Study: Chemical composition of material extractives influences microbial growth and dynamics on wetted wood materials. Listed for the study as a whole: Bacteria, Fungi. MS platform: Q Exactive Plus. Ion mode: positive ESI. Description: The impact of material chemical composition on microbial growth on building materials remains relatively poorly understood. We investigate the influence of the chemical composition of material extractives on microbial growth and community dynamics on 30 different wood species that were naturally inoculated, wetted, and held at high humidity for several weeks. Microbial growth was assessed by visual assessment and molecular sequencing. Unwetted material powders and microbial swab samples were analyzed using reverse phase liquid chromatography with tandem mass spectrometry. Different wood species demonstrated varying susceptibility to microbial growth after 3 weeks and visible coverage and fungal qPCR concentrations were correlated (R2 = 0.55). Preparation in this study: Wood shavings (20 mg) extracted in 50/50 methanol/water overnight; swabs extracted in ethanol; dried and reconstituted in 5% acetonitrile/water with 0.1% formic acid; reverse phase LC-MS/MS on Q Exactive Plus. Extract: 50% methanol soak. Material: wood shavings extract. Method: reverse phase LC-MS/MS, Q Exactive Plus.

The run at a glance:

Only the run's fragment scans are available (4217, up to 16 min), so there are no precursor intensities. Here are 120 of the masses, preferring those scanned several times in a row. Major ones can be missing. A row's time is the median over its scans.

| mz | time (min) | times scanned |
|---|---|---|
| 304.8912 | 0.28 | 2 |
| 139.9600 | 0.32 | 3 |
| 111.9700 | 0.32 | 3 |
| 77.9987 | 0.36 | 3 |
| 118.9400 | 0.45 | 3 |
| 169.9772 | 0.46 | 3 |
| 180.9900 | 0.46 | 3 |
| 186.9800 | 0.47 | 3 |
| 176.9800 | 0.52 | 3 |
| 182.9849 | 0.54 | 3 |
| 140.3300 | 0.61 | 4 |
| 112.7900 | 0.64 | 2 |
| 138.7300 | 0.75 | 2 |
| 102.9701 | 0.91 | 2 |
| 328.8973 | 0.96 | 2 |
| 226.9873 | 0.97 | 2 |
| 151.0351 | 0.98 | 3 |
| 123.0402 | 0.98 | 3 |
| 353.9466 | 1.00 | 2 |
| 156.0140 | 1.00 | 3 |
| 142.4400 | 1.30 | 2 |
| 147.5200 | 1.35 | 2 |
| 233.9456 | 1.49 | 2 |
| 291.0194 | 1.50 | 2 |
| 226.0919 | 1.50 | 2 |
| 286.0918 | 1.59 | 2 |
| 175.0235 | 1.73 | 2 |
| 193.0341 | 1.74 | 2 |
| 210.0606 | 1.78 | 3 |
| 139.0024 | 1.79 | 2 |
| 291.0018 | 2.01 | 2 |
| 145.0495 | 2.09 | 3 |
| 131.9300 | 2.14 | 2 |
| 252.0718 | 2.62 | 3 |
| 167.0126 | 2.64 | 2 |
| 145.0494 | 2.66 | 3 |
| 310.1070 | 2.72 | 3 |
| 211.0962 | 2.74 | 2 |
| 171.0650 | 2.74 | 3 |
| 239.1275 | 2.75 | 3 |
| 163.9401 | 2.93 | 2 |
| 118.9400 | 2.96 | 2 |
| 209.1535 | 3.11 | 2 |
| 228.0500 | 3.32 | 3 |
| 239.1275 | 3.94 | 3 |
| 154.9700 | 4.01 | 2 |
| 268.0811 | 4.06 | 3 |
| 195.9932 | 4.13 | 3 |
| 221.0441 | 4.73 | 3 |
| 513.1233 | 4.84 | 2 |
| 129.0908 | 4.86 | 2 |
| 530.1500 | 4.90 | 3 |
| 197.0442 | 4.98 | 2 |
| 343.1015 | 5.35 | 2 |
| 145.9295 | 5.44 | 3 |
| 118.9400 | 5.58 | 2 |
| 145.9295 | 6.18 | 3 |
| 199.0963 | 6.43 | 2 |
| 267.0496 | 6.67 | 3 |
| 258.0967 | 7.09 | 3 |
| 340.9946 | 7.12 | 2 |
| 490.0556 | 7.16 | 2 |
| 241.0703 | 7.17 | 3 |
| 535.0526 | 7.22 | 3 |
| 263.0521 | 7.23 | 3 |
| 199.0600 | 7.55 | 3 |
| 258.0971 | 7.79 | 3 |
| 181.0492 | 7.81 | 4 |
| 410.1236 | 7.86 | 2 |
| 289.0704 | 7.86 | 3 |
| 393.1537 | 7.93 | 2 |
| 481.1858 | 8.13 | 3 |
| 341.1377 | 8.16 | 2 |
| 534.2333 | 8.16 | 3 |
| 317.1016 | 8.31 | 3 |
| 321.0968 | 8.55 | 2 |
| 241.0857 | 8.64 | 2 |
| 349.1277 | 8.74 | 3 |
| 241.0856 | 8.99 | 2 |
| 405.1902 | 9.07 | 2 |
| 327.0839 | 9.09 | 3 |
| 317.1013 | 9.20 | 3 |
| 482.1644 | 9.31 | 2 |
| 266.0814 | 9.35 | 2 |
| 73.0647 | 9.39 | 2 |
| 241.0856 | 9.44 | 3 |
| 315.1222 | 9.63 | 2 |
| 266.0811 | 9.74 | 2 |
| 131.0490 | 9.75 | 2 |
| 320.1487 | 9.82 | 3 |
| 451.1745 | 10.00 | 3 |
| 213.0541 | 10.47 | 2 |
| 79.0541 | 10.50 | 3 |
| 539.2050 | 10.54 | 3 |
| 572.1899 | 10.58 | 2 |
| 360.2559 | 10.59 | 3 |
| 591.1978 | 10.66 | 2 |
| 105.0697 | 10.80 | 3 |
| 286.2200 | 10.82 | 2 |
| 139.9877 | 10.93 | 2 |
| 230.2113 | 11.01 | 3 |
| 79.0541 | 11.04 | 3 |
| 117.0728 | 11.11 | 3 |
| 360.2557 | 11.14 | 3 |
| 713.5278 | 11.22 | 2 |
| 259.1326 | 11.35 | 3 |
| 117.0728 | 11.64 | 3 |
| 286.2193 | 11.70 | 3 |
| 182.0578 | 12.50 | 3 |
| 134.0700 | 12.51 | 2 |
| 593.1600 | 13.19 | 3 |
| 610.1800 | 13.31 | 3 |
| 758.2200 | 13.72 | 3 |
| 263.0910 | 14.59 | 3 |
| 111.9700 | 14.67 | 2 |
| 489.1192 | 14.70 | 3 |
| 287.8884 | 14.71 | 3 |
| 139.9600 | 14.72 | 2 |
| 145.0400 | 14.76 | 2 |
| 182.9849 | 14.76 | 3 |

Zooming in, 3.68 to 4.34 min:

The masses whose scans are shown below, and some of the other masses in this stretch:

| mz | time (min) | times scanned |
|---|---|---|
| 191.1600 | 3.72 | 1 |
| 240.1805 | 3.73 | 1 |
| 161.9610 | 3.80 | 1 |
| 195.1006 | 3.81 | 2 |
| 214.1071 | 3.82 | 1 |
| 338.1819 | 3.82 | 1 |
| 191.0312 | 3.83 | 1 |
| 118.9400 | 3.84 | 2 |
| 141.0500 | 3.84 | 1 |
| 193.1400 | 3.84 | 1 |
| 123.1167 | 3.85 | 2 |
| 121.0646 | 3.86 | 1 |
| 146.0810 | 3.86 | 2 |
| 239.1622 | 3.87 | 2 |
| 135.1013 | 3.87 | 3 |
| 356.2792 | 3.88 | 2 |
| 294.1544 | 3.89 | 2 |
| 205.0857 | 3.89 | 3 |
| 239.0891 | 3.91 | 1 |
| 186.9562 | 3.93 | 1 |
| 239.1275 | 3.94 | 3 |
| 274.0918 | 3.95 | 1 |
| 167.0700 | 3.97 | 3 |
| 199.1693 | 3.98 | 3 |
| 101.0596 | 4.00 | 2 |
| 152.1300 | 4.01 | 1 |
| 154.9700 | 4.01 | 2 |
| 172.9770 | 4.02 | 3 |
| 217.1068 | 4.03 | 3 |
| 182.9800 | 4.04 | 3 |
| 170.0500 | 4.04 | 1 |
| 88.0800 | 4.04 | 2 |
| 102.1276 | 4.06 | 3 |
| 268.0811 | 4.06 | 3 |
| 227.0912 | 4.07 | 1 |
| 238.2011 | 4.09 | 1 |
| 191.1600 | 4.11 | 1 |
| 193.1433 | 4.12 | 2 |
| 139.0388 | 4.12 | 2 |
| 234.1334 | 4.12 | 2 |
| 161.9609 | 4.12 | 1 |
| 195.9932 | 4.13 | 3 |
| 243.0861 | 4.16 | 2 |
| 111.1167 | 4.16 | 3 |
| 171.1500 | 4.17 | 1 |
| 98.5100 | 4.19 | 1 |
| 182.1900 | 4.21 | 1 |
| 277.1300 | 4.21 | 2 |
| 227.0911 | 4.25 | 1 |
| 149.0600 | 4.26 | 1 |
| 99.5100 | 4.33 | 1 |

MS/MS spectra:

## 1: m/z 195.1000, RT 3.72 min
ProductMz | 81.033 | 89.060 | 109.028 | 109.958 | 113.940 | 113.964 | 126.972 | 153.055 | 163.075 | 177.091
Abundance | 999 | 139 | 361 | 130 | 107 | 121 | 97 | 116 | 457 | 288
C11H15O3+; most likely C11H14O3 as [M+H]+. No structure assigned.
Assigned peaks: 81.033 C5H5O+ (loss of C6H10O2); 109.028 C6H5O2+ (loss of C5H10O); 153.055 C8H9O3+ (loss of C3H6); 163.075 C10H11O2+ (loss of CH4O); 177.091 C11H13O2+ (loss of H2O)

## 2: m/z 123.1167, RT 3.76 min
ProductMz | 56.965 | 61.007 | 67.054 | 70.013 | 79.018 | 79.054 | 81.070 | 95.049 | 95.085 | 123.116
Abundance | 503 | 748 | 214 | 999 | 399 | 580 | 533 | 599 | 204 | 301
Ion formula probably C9H15+. This spectrum alone may not be enough to confirm it.

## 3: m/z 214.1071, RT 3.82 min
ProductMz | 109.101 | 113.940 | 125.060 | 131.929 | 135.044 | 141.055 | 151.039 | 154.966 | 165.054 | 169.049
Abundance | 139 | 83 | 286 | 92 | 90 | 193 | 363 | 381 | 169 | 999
Ion formula probably C10H16NO4+.
Assigned peaks: 109.101 C8H13+ (loss of C2H3NO4); 125.060 C7H9O2+ (loss of C3H7NO2); 135.044 C8H7O2+; 141.055 C7H9O3+ (loss of C3H7NO); 151.039 C8H7O3+; 165.054 C9H9O3+; 169.049 C8H9O4+ (loss of C2H7N)

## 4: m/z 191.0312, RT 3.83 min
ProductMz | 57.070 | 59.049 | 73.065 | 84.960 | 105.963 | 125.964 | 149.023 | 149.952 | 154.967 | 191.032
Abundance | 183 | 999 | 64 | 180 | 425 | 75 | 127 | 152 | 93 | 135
Composition C8H8NaO4+; not identified further. Another ion of the same compound would help confirm this.

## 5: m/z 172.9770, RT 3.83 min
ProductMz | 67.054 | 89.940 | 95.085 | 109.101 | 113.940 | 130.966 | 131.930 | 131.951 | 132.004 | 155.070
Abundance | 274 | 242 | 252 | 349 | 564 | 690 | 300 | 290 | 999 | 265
Probably not a sample metabolite as such: iron adduct ion, FeC4H7NO3+.

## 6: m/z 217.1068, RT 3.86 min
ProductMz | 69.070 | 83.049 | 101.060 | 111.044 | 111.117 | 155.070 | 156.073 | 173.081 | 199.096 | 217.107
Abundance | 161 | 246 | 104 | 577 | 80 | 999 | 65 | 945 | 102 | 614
[M+H]+ of C10H16O5; best candidate, uncertain: Lactone G (AA-DEG), O=C1CCCCC(=O)OCCOCCO1.
Assigned peaks: 69.070 C5H9+ (loss of C5H8O5); 83.049 C5H7O+ (loss of C5H10O4); 101.060 C5H9O2+ (loss of C5H8O3); 111.044 C6H7O2+ (loss of C4H10O3); 111.117 C8H15+ (loss of C2H2O5); 155.070 C8H11O3+ (loss of C2H6O2); 173.081 C8H13O4+ (loss of C2H4O); 199.096 C10H15O4+ (loss of H2O); 217.107 C10H17O5+ precursor
Structure candidates, most likely first: Lactone G (AA-DEG), O=C1CCCCC(=O)OCCOCCO1 as [M+H]+ (65%); bis(2-hydroxyethyl) hexanedioate, O=C(CCCCC(=O)OCCO)OCCO as [M+H-H2O]+ (7%); 6-[2-(2-hydroxyethoxy)ethoxy]-6-oxohexanoic acid, O=C(O)CCCCC(=O)OCCOCCO as [M+H-H2O]+ (6%); none of these (22%)

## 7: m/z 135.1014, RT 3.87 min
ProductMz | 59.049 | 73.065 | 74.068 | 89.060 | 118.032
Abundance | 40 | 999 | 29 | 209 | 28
[M+H]+ of C6H14O3, probably 2-(2-Ethoxyethoxy)ethanol, CCOCCOCCO. Likely class: Organooxygen compounds.
Assigned peaks: 73.065 C4H9O+ from *CCOCC; 89.060 C4H9O2+ (loss of C2H6O)
Structure candidates for C6H14O3 [M+H]+, most likely first: 2-(2-Ethoxyethoxy)ethanol, CCOCCOCCO (80%); none of these (20%)

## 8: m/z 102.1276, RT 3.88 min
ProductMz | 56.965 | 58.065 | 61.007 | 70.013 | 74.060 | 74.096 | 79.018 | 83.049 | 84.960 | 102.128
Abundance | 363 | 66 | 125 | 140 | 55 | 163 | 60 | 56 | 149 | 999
Composition C6H16N+; not identified further.

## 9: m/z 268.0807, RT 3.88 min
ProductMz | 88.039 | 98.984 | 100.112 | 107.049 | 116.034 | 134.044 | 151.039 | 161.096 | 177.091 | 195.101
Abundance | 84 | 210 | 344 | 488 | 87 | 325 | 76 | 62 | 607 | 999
C12H14NO6+; most likely C12H13NO6 as [M+H]+. No structure assigned.

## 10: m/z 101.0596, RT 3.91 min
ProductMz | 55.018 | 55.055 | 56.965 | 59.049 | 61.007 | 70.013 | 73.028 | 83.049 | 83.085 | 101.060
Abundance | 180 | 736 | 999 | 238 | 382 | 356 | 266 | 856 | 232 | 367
C5H9O2+; most likely C5H8O2 as [M+H]+. No structure assigned.
Assigned peaks: 55.018 C3H3O+ (loss of C2H6O); 55.055 C4H7+ (loss of CH2O2); 59.049 C3H7O+ (loss of C2H2O); 73.028 C3H5O2+ (loss of C2H4); 83.049 C5H7O+ (loss of H2O); 101.060 C5H9O2+ precursor
Structure candidates for C5H8O2 [M+H]+, most likely first: Acetylacetone, CC(=O)CC(C)=O (18%); 3,3-Dimethylacrylic acid, CC(C)=CC(=O)O (6%); Glutaraldehyde, O=CCCCC=O (5%); Gamma-Valerolactone, CC1CCC(=O)O1 (5%); 4-Oxopentanal, CC(=O)CCC=O (4%); none of these (62%)

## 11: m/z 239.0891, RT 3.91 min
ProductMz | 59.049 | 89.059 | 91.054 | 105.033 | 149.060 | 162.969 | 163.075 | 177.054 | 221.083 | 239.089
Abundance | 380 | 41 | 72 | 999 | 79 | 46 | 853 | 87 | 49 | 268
[M+Na]+ of C10H16O5; best candidate, uncertain: Lactone G (AA-DEG), O=C1CCCCC(=O)OCCOCCO1. Another ion of the same compound would help confirm this.
Assigned peaks: 59.049 C3H7O+ (loss of C7H9NaO4); 89.059 C4H9O2+ (loss of C6H7NaO3); 91.054 C7H7+; 105.033 C7H5O+; 149.060 C9H9O2+; 163.075 C10H11O2+; 239.089 C10H16NaO5+ precursor

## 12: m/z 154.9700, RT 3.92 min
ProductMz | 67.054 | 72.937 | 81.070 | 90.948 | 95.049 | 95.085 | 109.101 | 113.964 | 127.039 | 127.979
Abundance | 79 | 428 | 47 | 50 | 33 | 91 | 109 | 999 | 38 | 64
Reads as inorganic or metal-containing ion.

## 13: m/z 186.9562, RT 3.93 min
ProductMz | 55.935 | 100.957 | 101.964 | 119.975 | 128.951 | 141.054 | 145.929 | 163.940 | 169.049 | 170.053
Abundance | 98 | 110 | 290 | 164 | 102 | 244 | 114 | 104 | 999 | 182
Reads as inorganic or metal-containing ion.

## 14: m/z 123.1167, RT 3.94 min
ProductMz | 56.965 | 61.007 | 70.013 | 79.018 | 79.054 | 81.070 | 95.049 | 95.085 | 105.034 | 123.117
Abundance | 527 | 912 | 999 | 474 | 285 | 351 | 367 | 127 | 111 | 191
Ion formula probably C9H15+. This spectrum alone may not be enough to confirm it.

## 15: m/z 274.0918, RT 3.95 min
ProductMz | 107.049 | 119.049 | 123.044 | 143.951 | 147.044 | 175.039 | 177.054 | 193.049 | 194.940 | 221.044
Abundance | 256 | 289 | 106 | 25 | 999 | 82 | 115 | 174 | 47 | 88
Tentatively Piscidic Acid, O=C(O)C(O)C(O)(Cc1ccc(O)cc1)C(=O)O or a related isomer (C11H12O7, [M+NH4]+).
Assigned peaks: 107.049 C7H7O+ (loss of C4H9NO6); 119.049 C8H7O+ (loss of C3H9NO6); 123.044 C7H7O2+ (loss of C4H9NO5); 147.044 C9H7O2+; 175.039 C10H7O3+; 177.054 C10H9O3+; 193.049 C10H9O4+; 221.044 C11H9O5+ (loss of 2 H2O + NH3)
Structure candidates for C11H12O7 [M+NH4]+, most likely first: Piscidic Acid, O=C(O)C(O)C(O)(Cc1ccc(O)cc1)C(=O)O (50%); O=C(O)Cc1ccc(O)c(C(O)C(O)C(=O)O)c1 (5%); none of these (45%)

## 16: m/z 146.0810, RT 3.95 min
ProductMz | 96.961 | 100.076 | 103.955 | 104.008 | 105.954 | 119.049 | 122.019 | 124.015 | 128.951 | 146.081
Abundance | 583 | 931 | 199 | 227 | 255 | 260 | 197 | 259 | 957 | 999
C6H12NO3+; most likely C6H11NO3 as [M+H]+. No structure assigned. Some main peaks are unassigned, so the spectrum may be mixed.

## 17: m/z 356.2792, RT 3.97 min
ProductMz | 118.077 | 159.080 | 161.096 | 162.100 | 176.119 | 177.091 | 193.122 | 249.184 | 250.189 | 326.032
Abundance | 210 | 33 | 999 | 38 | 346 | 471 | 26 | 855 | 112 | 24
[M+NH4]+ of C20H34O4; best candidate, uncertain: 1,4-bis(2-tert-butylperoxypropan-2-yl)benzene, CC(C)(C)OOC(C)(C)c1ccc(C(C)(C)OOC(C)(C)C)cc1.
Assigned peaks: 161.096 C11H13O+; 177.091 C11H13O2+
Structure candidates for C20H34O4 [M+NH4]+, most likely first: 1,4-bis(2-tert-butylperoxypropan-2-yl)benzene, CC(C)(C)OOC(C)(C)c1ccc(C(C)(C)OOC(C)(C)C)cc1 (57%); none of these (43%)

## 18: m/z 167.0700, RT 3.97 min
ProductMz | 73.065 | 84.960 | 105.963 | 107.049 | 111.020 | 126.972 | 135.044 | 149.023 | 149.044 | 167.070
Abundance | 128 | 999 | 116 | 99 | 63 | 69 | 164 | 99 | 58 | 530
C9H11O3+; most likely C9H10O3 as [M+H]+. No structure assigned. Some main peaks are unassigned, so the spectrum may be mixed.

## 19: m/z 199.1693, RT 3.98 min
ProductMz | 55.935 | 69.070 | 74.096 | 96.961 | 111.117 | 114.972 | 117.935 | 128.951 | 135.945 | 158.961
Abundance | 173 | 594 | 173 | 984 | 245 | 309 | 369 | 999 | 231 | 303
C12H23O2+; most likely C12H22O2 as [M+H]+. No structure assigned. Some main peaks are unassigned, so the spectrum may be mixed.

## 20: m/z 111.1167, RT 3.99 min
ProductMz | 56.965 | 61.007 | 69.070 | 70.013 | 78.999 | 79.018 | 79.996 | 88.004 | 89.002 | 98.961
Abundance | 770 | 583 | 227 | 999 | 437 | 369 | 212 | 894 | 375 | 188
Ion formula probably C8H15+. May be an in-source fragment. Some main peaks are unassigned, so the spectrum may be mixed.

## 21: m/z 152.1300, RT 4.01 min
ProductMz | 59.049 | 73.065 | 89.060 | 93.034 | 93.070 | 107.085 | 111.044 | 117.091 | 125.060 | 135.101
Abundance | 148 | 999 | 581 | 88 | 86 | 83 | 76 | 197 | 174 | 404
[M+NH4]+ of C6H14O3; best candidate, uncertain: 2-(2-Ethoxyethoxy)ethanol, CCOCCOCCO. Likely class: Organooxygen compounds.
Assigned peaks: 59.049 C3H7O+; 73.065 C4H9O+; 89.060 C4H9O2+; 117.091 C6H13O2+ (loss of H2O + NH3); 135.101 C6H15O3+ (loss of NH3)
Structure candidates for C6H14O3 [M+NH4]+, most likely first: 2-(2-Ethoxyethoxy)ethanol, CCOCCOCCO (50%); none of these (50%)

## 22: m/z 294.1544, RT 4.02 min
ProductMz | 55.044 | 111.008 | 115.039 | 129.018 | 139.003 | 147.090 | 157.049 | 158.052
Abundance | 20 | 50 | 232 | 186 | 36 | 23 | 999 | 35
[M+NH4]+ of C12H20O7, probably Triethyl citrate, CCOC(=O)CC(O)(CC(=O)OCC)C(=O)OCC. Likely class: Carboxylic acids and derivatives.
Assigned peaks: 111.008 C5H3O3+; 115.039 C5H7O3+ (loss of C7H17NO4); 129.018 C5H5O4+; 157.049 C7H9O4+
Structure candidates for C12H20O7 [M+NH4]+, most likely first: Triethyl citrate, CCOC(=O)CC(O)(CC(=O)OCC)C(=O)OCC (87%); none of these (13%)

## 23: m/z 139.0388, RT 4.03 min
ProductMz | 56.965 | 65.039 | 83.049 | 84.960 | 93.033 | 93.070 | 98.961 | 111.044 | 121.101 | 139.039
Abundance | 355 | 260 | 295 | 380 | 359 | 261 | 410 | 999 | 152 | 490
[M+H]+ of C7H6O3; best candidate, uncertain: 3,4-Dihydroxybenzaldehyde, O=Cc1ccc(O)c(O)c1.

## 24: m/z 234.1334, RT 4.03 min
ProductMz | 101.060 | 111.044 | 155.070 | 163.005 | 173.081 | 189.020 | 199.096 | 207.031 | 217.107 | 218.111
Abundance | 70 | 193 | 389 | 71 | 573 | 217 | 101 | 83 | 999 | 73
[M+NH4]+ of C10H16O5, probably Lactone G (AA-DEG), O=C1CCCCC(=O)OCCOCCO1.
Assigned peaks: 101.060 C5H9O2+ (loss of C5H11NO3); 111.044 C6H7O2+; 155.070 C8H11O3+; 173.081 C8H13O4+ (loss of C2H7NO); 199.096 C10H15O4+ (loss of H2O + NH3); 217.107 C10H17O5+ (loss of NH3)
Structure candidates for C10H16O5 [M+NH4]+, most likely first: Lactone G (AA-DEG), O=C1CCCCC(=O)OCCOCCO1 (82%); none of these (18%)

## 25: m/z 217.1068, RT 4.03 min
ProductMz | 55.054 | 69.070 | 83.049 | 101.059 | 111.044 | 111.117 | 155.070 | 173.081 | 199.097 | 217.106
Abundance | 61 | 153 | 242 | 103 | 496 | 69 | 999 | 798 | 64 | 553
[M+H]+ of C10H16O5; best candidate, uncertain: Lactone G (AA-DEG), O=C1CCCCC(=O)OCCOCCO1.
Assigned peaks: 55.054 C4H7+ (loss of C6H10O5); 69.070 C5H9+ (loss of C5H8O5); 83.049 C5H7O+ (loss of C5H10O4); 101.059 C5H9O2+ (loss of C5H8O3); 111.044 C6H7O2+ (loss of C4H10O3); 111.117 C8H15+ (loss of C2H2O5); 155.070 C8H11O3+ (loss of C2H6O2); 173.081 C8H13O4+ (loss of C2H4O); 199.097 C10H15O4+ (loss of H2O); 217.106 C10H17O5+ precursor
Structure candidates, most likely first: Lactone G (AA-DEG), O=C1CCCCC(=O)OCCOCCO1 as [M+H]+ (66%); bis(2-hydroxyethyl) hexanedioate, O=C(CCCCC(=O)OCCO)OCCO as [M+H-H2O]+ (7%); 6-[2-(2-hydroxyethoxy)ethoxy]-6-oxohexanoic acid, O=C(O)CCCCC(=O)OCCOCCO as [M+H-H2O]+ (6%); none of these (21%)

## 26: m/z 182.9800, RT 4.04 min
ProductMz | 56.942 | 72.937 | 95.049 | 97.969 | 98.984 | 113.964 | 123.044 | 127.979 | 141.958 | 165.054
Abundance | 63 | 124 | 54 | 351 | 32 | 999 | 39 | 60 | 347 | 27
Reads as inorganic or metal-containing ion.

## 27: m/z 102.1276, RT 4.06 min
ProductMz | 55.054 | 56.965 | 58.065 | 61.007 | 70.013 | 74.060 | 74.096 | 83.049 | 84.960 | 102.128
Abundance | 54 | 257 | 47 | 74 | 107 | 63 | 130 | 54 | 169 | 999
Composition C6H16N+; not identified further.

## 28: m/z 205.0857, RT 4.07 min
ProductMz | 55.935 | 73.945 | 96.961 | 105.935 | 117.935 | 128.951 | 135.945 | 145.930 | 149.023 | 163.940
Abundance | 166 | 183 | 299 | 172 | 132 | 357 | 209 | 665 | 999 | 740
[M+H-H2O]+ of C12H14O4; best candidate, uncertain: Monobutyl phthalate, CCCCOC(=O)c1ccccc1C(=O)O. Some main peaks are unassigned, so the spectrum may be mixed.

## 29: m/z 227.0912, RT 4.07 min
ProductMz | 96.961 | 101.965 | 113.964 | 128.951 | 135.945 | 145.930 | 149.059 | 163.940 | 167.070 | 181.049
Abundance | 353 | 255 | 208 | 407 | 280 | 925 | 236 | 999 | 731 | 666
C11H15O5+; most likely C11H14O5 as [M+H]+. No structure assigned. Some main peaks are unassigned, so the spectrum may be mixed.

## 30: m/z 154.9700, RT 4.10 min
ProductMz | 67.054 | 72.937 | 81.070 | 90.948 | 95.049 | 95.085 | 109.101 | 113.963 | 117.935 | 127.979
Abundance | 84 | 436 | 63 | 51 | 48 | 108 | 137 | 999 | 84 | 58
Reads as inorganic or metal-containing ion.

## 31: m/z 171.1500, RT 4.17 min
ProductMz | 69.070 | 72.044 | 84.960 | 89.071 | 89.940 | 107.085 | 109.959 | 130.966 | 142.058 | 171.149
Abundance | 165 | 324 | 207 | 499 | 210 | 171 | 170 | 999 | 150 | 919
Composition C9H19N2O+; not identified further.

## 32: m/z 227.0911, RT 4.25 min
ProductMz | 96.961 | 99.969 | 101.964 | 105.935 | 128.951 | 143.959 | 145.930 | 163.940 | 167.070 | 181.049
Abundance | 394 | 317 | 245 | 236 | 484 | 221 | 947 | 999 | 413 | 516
C11H15O5+; most likely C11H14O5 as [M+H]+. No structure assigned. Some main peaks are unassigned, so the spectrum may be mixed.

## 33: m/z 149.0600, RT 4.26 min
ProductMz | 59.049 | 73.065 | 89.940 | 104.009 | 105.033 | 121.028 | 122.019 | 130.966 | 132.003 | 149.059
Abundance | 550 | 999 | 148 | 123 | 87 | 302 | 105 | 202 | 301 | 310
Composition C9H9O2+; not identified further.

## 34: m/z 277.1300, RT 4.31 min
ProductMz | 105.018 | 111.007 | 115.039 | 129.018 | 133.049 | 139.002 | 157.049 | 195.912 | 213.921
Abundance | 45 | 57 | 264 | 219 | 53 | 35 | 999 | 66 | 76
[M+H]+ of C12H20O7; best candidate, uncertain: Triethyl citrate, CCOC(=O)CC(O)(CC(=O)OCC)C(=O)OCC. Likely class: Carboxylic acids and derivatives.
Assigned peaks: 105.018 C3H5O4+ (loss of C9H16O3); 111.007 C5H3O3+; 115.039 C5H7O3+ (loss of C7H14O4); 129.018 C5H5O4+ (loss of C7H16O3); 133.049 C5H9O4+ (loss of C7H12O3); 157.049 C7H9O4+ (loss of C5H12O3)
Structure candidates for C12H20O7 [M+H]+, most likely first: Triethyl citrate, CCOC(=O)CC(O)(CC(=O)OCC)C(=O)OCC (62%); triethyl 1-hydroxypropane-1,2,3-tricarboxylate, CCOC(=O)CC(C(=O)OCC)C(O)C(=O)OCC (3%); 2,5-diethoxy-3-ethoxycarbonyl-5-oxopentanoic acid, CCOC(=O)CC(C(=O)OCC)C(OCC)C(=O)O (3%); none of these (32%)

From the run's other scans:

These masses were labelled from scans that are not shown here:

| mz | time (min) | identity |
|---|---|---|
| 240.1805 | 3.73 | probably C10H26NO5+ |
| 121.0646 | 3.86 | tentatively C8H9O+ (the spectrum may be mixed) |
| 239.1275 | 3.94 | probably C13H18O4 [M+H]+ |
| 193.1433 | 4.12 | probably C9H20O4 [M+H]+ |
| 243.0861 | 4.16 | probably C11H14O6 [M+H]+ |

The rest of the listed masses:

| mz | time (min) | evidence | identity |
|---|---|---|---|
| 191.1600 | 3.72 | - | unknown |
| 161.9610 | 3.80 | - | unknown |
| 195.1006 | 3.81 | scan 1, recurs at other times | probably C11H14O3 [M+H]+ (perhaps background, or a peak's tail) |
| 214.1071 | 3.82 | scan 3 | tentatively C10H16NO4+ |
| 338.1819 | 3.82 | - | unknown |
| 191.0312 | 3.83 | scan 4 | probably C8H8NaO4+ |
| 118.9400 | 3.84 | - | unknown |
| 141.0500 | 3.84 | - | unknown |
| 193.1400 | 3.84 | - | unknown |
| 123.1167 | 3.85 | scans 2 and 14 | tentatively C9H15+ |
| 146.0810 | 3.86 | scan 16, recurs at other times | probably C6H11NO3 [M+H]+ (the spectrum may be mixed) (perhaps background, or a peak's tail) |
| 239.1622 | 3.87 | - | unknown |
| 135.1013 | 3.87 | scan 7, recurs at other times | likely 2-(2-Ethoxyethoxy)ethanol, C6H14O3 [M+H]+, usually a lab contaminant (perhaps background, or a peak's tail) |
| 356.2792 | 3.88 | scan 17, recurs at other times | tentatively 1,4-bis(2-tert-butylperoxypropan-2-yl)benzene, C20H34O4 [M+NH4]+, usually a lab contaminant (perhaps background, or a peak's tail) |
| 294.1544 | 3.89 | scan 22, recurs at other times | likely Triethyl citrate, C12H20O7 [M+NH4]+, usually a lab contaminant (perhaps background, or a peak's tail) |
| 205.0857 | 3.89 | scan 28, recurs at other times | tentatively Monobutyl phthalate, C12H14O4 [M+H-H2O]+ (the spectrum may be mixed), usually a lab contaminant (perhaps background, or a peak's tail) |
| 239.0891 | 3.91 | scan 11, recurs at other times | tentatively Lactone G (AA-DEG), C10H16O5 [M+Na]+, usually a lab contaminant (perhaps background, or a peak's tail) |
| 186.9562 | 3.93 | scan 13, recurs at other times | probably an inorganic or metal-containing ion (perhaps background, or a peak's tail) |
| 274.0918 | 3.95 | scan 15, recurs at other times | tentatively Piscidic Acid or an isomer, C11H12O7 [M+NH4]+ (perhaps background, or a peak's tail) |
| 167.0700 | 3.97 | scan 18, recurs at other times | probably C9H10O3 [M+H]+ (the spectrum may be mixed) (perhaps background, or a peak's tail) |
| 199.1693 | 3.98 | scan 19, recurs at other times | probably C12H22O2 [M+H]+ (the spectrum may be mixed) (perhaps background, or a peak's tail) |
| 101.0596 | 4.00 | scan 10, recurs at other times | probably C5H8O2 [M+H]+ (perhaps background, or a peak's tail) |
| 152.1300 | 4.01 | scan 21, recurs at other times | tentatively 2-(2-Ethoxyethoxy)ethanol, C6H14O3 [M+NH4]+, usually a lab contaminant (perhaps background, or a peak's tail) |
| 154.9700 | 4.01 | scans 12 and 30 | probably an inorganic or metal-containing ion |
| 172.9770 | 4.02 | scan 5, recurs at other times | probably an iron adduct ion (perhaps background, or a peak's tail) |
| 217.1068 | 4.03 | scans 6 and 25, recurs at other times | tentatively Lactone G (AA-DEG), C10H16O5 [M+H]+, usually a lab contaminant (perhaps background, or a peak's tail) |
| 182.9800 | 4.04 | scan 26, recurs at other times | probably an inorganic or metal-containing ion (perhaps background, or a peak's tail) |
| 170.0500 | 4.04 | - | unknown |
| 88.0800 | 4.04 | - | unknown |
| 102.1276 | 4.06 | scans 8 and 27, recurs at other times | probably C6H16N+ (perhaps background, or a peak's tail) |
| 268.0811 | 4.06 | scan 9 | probably C12H13NO6 [M+H]+ |
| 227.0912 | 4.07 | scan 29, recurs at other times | probably C11H14O5 [M+H]+ (the spectrum may be mixed) (perhaps background, or a peak's tail) |
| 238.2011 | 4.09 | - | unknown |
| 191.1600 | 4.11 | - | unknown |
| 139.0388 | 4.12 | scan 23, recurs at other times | tentatively 3,4-Dihydroxybenzaldehyde, C7H6O3 [M+H]+ (perhaps background, or a peak's tail) |
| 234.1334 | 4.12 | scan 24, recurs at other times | likely Lactone G (AA-DEG), C10H16O5 [M+NH4]+, usually a lab contaminant (perhaps background, or a peak's tail) |
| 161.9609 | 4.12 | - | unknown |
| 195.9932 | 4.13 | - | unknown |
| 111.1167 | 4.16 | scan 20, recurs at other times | tentatively C8H15+ (the spectrum may be mixed) (perhaps background, or a peak's tail) |
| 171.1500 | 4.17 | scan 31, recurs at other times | probably C9H19N2O+ (perhaps background, or a peak's tail) |
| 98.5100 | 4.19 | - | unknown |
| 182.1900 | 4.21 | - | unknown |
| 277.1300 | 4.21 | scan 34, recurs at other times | tentatively Triethyl citrate, C12H20O7 [M+H]+, usually a lab contaminant (perhaps background, or a peak's tail) |
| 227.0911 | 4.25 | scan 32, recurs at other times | probably C11H14O5 [M+H]+ (the spectrum may be mixed) (perhaps background, or a peak's tail) |
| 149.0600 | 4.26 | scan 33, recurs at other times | probably C9H9O2+ (perhaps background, or a peak's tail) |
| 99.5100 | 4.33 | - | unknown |